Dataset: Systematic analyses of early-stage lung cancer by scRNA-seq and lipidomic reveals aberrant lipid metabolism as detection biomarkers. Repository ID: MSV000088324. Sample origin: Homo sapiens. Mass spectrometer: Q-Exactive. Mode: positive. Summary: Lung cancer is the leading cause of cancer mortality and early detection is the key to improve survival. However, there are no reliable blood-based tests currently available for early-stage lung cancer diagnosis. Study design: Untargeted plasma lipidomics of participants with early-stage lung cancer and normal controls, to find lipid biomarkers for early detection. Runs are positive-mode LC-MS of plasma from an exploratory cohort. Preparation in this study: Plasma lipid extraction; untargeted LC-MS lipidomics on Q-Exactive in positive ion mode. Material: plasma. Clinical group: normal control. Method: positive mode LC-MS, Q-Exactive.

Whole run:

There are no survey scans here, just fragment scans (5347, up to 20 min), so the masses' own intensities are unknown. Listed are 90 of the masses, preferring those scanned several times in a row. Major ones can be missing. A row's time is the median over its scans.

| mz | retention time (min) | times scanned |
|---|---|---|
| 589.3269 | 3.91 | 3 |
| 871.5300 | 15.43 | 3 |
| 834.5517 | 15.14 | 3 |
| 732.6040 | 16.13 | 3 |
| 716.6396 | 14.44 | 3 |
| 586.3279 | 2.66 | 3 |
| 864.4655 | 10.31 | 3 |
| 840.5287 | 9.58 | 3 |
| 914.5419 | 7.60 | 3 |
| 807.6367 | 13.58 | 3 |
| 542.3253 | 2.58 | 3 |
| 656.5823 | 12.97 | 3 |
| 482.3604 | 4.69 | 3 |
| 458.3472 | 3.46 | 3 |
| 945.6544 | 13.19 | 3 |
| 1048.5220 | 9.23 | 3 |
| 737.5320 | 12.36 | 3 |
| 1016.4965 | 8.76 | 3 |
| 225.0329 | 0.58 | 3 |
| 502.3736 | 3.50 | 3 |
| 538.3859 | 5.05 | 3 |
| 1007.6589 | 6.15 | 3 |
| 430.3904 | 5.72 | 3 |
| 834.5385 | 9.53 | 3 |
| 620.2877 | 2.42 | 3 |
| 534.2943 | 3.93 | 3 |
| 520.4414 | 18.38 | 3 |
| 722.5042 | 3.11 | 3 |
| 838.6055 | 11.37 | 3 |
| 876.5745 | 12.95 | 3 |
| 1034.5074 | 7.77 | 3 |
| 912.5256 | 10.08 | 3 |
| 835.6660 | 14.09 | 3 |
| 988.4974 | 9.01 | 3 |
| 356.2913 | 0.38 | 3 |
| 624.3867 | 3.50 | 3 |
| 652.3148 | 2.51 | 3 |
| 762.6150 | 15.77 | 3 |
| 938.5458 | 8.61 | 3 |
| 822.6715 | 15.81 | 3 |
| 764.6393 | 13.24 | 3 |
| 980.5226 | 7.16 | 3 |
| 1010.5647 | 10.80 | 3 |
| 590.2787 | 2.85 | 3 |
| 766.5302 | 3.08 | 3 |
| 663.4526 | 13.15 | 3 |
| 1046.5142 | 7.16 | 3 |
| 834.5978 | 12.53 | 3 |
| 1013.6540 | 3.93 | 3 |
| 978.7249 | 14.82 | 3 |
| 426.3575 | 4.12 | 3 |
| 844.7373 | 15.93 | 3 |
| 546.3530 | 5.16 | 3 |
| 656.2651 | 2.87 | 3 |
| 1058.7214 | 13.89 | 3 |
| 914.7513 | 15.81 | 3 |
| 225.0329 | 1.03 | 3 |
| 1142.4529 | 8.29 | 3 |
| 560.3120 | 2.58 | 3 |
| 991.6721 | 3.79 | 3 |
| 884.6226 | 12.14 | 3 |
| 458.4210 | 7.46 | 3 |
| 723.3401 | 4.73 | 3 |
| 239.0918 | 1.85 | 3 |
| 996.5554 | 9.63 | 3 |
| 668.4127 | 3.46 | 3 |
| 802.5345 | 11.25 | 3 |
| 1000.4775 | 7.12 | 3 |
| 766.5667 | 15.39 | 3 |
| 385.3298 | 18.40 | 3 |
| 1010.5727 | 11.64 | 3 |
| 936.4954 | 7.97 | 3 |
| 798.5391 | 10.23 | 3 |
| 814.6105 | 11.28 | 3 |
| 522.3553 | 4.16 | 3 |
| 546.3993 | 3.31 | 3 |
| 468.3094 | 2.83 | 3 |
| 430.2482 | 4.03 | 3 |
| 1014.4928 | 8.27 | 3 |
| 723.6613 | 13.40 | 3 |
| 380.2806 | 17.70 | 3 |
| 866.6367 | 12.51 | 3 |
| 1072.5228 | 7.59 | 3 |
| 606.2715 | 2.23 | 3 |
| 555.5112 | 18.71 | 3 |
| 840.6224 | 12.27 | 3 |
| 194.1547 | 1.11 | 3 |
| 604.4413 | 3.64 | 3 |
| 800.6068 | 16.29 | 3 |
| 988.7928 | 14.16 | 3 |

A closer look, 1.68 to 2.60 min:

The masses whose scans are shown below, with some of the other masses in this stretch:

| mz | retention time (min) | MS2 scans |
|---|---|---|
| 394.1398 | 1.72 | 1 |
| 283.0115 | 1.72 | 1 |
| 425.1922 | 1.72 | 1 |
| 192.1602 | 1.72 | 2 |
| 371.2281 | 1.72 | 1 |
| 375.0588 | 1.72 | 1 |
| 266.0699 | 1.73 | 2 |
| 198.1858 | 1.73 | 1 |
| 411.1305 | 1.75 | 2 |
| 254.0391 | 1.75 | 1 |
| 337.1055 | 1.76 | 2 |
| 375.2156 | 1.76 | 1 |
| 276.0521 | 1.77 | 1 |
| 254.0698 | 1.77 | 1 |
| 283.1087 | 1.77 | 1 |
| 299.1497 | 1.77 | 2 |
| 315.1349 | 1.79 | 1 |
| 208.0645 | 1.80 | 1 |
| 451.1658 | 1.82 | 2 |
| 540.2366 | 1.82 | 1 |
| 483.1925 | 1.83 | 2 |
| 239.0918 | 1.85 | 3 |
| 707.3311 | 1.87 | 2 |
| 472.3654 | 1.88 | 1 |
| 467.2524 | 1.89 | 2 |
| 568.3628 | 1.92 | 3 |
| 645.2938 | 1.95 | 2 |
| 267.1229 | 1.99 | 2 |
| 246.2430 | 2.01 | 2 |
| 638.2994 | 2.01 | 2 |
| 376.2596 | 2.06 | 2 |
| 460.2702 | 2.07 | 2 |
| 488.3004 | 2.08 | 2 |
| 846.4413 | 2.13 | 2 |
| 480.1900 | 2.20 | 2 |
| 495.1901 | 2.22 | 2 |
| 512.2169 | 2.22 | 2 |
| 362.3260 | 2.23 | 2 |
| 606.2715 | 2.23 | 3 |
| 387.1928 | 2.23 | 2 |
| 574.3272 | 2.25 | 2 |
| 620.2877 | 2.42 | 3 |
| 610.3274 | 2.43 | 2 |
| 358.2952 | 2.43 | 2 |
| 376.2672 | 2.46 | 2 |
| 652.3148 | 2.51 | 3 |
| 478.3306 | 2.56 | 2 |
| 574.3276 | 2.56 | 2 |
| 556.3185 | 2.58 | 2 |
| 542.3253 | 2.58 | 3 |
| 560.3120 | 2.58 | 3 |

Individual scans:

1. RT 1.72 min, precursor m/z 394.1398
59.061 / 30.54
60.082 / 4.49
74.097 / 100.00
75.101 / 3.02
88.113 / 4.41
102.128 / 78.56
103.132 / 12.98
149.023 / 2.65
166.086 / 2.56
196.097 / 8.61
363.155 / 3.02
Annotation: Small ions: 102.128 C6H16N+, 74.097 C4H12N+, 59.061 C2H7N2+. Candidate ion formulas, none certain: C21H20N3O5+, score 0.57; C19H19F3N3O3+, score 0.16. The first would be C21H19N3O5 as [M+H]+.

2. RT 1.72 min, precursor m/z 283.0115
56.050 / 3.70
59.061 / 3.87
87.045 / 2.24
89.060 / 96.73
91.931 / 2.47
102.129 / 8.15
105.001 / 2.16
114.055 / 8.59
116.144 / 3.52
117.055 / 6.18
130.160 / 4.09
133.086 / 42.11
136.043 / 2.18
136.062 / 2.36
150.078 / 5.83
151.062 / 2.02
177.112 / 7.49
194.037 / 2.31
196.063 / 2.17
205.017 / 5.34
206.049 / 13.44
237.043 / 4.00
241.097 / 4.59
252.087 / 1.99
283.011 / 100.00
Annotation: Small ions: 117.055 C5H9O3+, 89.060 C4H9O2+. Often a marker: 89.060 (polyethylene glycol unit); isomers are possible.

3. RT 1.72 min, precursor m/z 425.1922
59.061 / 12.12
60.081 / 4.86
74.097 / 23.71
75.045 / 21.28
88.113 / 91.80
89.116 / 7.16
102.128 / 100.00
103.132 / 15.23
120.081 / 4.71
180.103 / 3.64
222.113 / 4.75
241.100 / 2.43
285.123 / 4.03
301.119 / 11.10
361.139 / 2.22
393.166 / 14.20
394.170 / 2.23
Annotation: Precursor loses CH4O to 393.166. Small ions: 102.128 C6H16N+, 88.113 C5H14N+, 75.045 C3H7O2+, 74.097 C4H12N+, 59.061 C2H7N2+. Candidate ion formulas, none certain: C19H26N6NaO4+, score 0.44; C20H29N2O8+, score 0.15.

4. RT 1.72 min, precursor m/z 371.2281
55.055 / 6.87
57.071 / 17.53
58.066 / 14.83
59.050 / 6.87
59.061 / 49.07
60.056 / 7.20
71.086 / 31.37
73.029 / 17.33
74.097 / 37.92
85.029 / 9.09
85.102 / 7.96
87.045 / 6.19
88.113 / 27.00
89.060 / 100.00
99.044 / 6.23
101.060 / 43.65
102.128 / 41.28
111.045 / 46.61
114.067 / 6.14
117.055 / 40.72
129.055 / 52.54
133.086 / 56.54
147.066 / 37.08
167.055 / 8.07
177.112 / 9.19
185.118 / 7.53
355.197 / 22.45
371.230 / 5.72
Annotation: [M+H]+ of C16H34O9, probably Octaethylene glycol, OCCOCCOCCOCCOCCOCCOCCOCCO. A better scan would help confirm this.
Structure candidates for C16H34O9 [M+H]+, most likely first:
Octaethylene glycol, OCCOCCOCCOCCOCCOCCOCCOCCO: 0.72
none of these: 0.28

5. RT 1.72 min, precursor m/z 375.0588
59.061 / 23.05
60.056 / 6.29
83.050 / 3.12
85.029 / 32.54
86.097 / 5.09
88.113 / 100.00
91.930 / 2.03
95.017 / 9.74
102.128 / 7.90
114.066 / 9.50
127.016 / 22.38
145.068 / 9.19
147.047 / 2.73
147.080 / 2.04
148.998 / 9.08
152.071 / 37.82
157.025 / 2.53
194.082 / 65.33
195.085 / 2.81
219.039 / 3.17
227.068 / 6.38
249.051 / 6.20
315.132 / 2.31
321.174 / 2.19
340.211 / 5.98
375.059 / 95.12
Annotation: Fragment formulas: 249.051 C7H15NaO6P+, 227.068 C7H16O6P+, 148.998 C2H7NaO4P+, 85.029 C4H5O2+. C9H22NaO10P2+; most likely C9H22O10P2 as [M+Na]+. No structure assigned.

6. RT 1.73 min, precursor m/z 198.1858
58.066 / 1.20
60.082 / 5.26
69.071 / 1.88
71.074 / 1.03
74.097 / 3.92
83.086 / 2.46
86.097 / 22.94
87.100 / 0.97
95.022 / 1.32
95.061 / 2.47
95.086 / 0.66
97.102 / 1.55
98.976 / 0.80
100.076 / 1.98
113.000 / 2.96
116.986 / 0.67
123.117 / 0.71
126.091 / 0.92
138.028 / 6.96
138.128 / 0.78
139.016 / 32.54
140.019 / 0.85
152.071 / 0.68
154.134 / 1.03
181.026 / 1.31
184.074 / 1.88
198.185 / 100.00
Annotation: Tentative composition C12H24NO+. This spectrum alone may not be enough to confirm it.

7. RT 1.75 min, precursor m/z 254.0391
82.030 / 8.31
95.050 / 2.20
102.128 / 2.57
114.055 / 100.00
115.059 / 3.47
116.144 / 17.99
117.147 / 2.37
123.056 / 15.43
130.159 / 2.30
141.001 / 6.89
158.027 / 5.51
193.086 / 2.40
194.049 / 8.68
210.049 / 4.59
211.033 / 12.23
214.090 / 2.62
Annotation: Candidate ion formulas, none certain: C8H11F2NO4P+, score 0.15.

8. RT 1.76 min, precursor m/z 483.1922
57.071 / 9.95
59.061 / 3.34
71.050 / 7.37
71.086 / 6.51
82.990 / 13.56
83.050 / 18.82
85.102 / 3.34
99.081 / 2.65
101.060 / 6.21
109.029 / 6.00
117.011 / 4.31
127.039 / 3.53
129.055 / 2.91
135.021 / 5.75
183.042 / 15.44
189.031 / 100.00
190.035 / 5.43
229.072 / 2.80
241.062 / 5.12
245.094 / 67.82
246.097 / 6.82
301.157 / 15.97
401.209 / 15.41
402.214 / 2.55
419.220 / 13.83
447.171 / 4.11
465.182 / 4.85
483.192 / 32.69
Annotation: Likely metal adduct ion.

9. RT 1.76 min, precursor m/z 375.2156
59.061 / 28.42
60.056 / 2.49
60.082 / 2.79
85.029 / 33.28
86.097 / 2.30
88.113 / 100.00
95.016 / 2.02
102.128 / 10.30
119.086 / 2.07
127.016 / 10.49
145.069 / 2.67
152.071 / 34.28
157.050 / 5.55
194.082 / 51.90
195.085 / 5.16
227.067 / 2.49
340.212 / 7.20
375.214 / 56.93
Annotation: Small ions: 102.128 C6H16N+, 88.113 C5H14N+, 85.029 C4H5O2+, 59.061 C2H7N2+. Often a marker: 85.029 (the acylcarnitine marker); isomers are possible.

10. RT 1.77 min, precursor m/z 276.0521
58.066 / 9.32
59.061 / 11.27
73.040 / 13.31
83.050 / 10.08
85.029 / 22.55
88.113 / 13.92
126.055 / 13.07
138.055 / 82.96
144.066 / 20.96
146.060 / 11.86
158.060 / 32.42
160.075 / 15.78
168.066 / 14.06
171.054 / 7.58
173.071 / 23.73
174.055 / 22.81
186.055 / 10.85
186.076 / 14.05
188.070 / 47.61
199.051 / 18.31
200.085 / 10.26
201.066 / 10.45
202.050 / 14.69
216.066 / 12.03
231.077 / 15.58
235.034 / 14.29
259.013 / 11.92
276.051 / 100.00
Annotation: Small ions: 144.066 C6H10NO3+, 85.029 C4H5O2+, 73.040 C2H5N2O+, 59.061 C2H7N2+, 58.066 C3H8N+.

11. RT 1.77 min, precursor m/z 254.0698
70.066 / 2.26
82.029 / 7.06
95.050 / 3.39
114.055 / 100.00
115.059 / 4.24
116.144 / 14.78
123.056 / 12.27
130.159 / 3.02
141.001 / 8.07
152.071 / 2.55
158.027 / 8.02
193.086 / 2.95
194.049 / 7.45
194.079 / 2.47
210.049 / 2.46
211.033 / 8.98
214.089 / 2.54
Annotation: Small ions: 114.055 C5H8NO2+, 82.029 C4H4NO+.

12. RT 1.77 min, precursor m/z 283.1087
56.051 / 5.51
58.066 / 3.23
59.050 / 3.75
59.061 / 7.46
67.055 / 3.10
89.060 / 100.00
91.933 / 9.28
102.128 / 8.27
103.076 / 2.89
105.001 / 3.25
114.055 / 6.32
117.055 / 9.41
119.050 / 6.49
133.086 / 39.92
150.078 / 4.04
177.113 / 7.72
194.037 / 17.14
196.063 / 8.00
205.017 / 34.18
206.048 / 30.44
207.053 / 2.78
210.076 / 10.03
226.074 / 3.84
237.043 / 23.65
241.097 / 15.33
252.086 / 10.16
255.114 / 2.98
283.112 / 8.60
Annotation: Tentative composition C16H15N2O3+.

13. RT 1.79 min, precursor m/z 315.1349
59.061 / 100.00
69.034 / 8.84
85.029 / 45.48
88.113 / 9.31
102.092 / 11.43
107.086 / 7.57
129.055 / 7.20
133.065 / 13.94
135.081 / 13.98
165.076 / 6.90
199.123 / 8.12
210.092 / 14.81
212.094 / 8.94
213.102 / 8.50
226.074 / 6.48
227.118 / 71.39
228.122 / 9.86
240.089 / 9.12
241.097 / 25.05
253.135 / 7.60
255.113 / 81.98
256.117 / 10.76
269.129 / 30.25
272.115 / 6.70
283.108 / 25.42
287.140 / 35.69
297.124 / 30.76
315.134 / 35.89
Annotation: C17H19N2O4+; most likely C17H18N2O4 as [M+H]+. No structure assigned.

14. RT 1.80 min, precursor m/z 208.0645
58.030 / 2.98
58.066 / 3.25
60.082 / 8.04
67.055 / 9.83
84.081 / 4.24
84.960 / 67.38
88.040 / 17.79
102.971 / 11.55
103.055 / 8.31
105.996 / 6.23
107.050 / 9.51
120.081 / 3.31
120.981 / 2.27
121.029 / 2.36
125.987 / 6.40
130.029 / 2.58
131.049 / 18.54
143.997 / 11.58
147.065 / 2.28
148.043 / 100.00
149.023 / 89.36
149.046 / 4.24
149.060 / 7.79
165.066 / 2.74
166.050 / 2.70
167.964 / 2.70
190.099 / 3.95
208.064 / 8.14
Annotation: C7H14NO4S+; most likely C7H13NO4S as [M+H]+. No structure assigned. Much of the strong signal is not assigned to this ion.

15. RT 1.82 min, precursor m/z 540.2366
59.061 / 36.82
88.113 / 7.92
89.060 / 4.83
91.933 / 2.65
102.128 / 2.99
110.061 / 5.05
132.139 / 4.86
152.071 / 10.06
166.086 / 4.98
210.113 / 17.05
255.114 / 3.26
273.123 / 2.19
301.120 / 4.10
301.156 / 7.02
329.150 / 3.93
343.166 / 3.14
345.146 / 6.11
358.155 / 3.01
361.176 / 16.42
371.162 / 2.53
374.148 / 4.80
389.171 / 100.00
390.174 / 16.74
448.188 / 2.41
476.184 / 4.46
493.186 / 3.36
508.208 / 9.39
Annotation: Small ions: 88.113 C5H14N+, 59.061 C2H7N2+.

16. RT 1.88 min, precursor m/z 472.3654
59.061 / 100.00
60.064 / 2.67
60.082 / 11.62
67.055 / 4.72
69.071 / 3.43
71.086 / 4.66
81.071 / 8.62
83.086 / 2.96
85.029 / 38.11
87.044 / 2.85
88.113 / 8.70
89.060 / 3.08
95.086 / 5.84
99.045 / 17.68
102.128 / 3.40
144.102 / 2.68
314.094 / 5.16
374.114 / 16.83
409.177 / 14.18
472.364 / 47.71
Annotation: Small ions: 88.113 C5H14N+, 85.029 C4H5O2+, 81.071 C6H9+, 60.082 C3H10N+, 59.061 C2H7N2+. Often a marker: 85.029 (the acylcarnitine marker); isomers are possible. Candidate ion formulas, none certain: C27H46N5O2+, score 0.51. The first would be C27H45N5O2 as [M+H]+.

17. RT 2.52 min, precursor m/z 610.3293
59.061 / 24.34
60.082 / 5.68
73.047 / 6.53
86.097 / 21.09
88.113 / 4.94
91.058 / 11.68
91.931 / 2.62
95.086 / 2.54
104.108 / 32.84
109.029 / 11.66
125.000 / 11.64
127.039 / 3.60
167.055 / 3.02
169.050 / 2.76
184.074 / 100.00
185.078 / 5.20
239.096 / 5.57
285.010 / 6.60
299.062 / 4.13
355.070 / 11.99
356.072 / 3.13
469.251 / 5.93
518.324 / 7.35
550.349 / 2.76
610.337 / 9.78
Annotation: Small ions: 104.108 C5H14NO+, 86.097 C5H12N+, 60.082 C3H10N+, 59.061 C2H7N2+. Often a marker: 104.108 (choline); isomers are possible.

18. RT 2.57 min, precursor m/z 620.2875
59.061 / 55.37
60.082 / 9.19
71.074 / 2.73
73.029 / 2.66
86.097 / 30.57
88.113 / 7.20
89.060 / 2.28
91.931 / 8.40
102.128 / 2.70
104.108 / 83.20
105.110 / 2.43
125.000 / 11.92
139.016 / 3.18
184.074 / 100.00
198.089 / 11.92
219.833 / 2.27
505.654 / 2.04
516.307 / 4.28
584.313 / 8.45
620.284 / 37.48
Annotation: Small ions: 104.108 C5H14NO+, 88.113 C5H14N+, 86.097 C5H12N+, 60.082 C3H10N+, 59.061 C2H7N2+. Often a marker: 104.108 (choline); isomers are possible.

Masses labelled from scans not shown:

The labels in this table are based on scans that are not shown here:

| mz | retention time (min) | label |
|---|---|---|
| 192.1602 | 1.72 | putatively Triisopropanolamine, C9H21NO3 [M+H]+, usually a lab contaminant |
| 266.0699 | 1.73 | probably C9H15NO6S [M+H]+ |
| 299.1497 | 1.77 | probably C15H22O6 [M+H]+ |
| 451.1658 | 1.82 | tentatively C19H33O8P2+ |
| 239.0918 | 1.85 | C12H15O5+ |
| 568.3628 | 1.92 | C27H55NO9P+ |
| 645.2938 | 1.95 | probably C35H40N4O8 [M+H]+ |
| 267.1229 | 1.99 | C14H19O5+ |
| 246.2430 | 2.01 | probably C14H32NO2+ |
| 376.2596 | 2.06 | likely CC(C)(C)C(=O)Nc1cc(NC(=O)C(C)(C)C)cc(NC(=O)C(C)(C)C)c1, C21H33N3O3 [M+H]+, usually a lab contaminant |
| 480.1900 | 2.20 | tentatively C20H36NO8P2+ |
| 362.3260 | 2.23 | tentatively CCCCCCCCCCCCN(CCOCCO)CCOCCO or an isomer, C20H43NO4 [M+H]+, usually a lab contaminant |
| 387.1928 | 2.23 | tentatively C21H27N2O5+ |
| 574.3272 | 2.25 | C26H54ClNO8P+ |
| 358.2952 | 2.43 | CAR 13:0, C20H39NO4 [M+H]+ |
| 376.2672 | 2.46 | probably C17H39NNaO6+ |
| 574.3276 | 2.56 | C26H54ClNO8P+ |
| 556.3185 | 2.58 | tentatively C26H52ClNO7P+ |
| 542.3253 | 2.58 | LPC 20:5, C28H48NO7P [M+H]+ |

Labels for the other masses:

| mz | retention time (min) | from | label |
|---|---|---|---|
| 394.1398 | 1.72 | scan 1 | unassigned |
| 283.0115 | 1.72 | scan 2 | unassigned |
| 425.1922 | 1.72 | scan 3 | unassigned |
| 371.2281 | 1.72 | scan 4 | likely Octaethylene glycol, C16H34O9 [M+H]+, usually a lab contaminant |
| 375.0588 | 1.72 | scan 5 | probably C9H22O10P2 [M+Na]+ |
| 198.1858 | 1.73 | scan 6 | tentatively C12H24NO+ |
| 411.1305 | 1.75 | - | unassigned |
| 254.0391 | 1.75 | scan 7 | unassigned |
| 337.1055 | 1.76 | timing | probably [M+K]+ of the molecule that gives 299.1497 (C15H22O6) |
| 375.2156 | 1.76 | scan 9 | unassigned |
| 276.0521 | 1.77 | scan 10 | unassigned |
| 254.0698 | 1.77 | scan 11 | unassigned |
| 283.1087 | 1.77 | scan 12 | tentatively C16H15N2O3+ |
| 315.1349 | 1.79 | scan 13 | probably C17H18N2O4 [M+H]+ |
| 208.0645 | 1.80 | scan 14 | probably C7H13NO4S [M+H]+ (the spectrum may be mixed) |
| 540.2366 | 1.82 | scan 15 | unassigned |
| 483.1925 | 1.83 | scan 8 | probably a metal adduct ion |
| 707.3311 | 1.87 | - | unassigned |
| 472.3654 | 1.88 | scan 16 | unassigned |
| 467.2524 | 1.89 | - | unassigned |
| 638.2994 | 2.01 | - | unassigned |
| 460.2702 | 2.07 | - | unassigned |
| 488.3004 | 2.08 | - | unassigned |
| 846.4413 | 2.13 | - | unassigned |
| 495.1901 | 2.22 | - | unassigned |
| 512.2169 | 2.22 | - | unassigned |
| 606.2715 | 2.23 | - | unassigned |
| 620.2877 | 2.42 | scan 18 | unassigned |
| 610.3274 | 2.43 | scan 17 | unassigned |
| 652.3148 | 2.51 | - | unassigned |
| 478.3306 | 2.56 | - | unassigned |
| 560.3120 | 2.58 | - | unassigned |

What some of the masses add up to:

- At 1.77 min, 2 masses probably come from one molecule, C15H22O6: 299.1497 [M+H]+ and 337.1055 [M+K]+.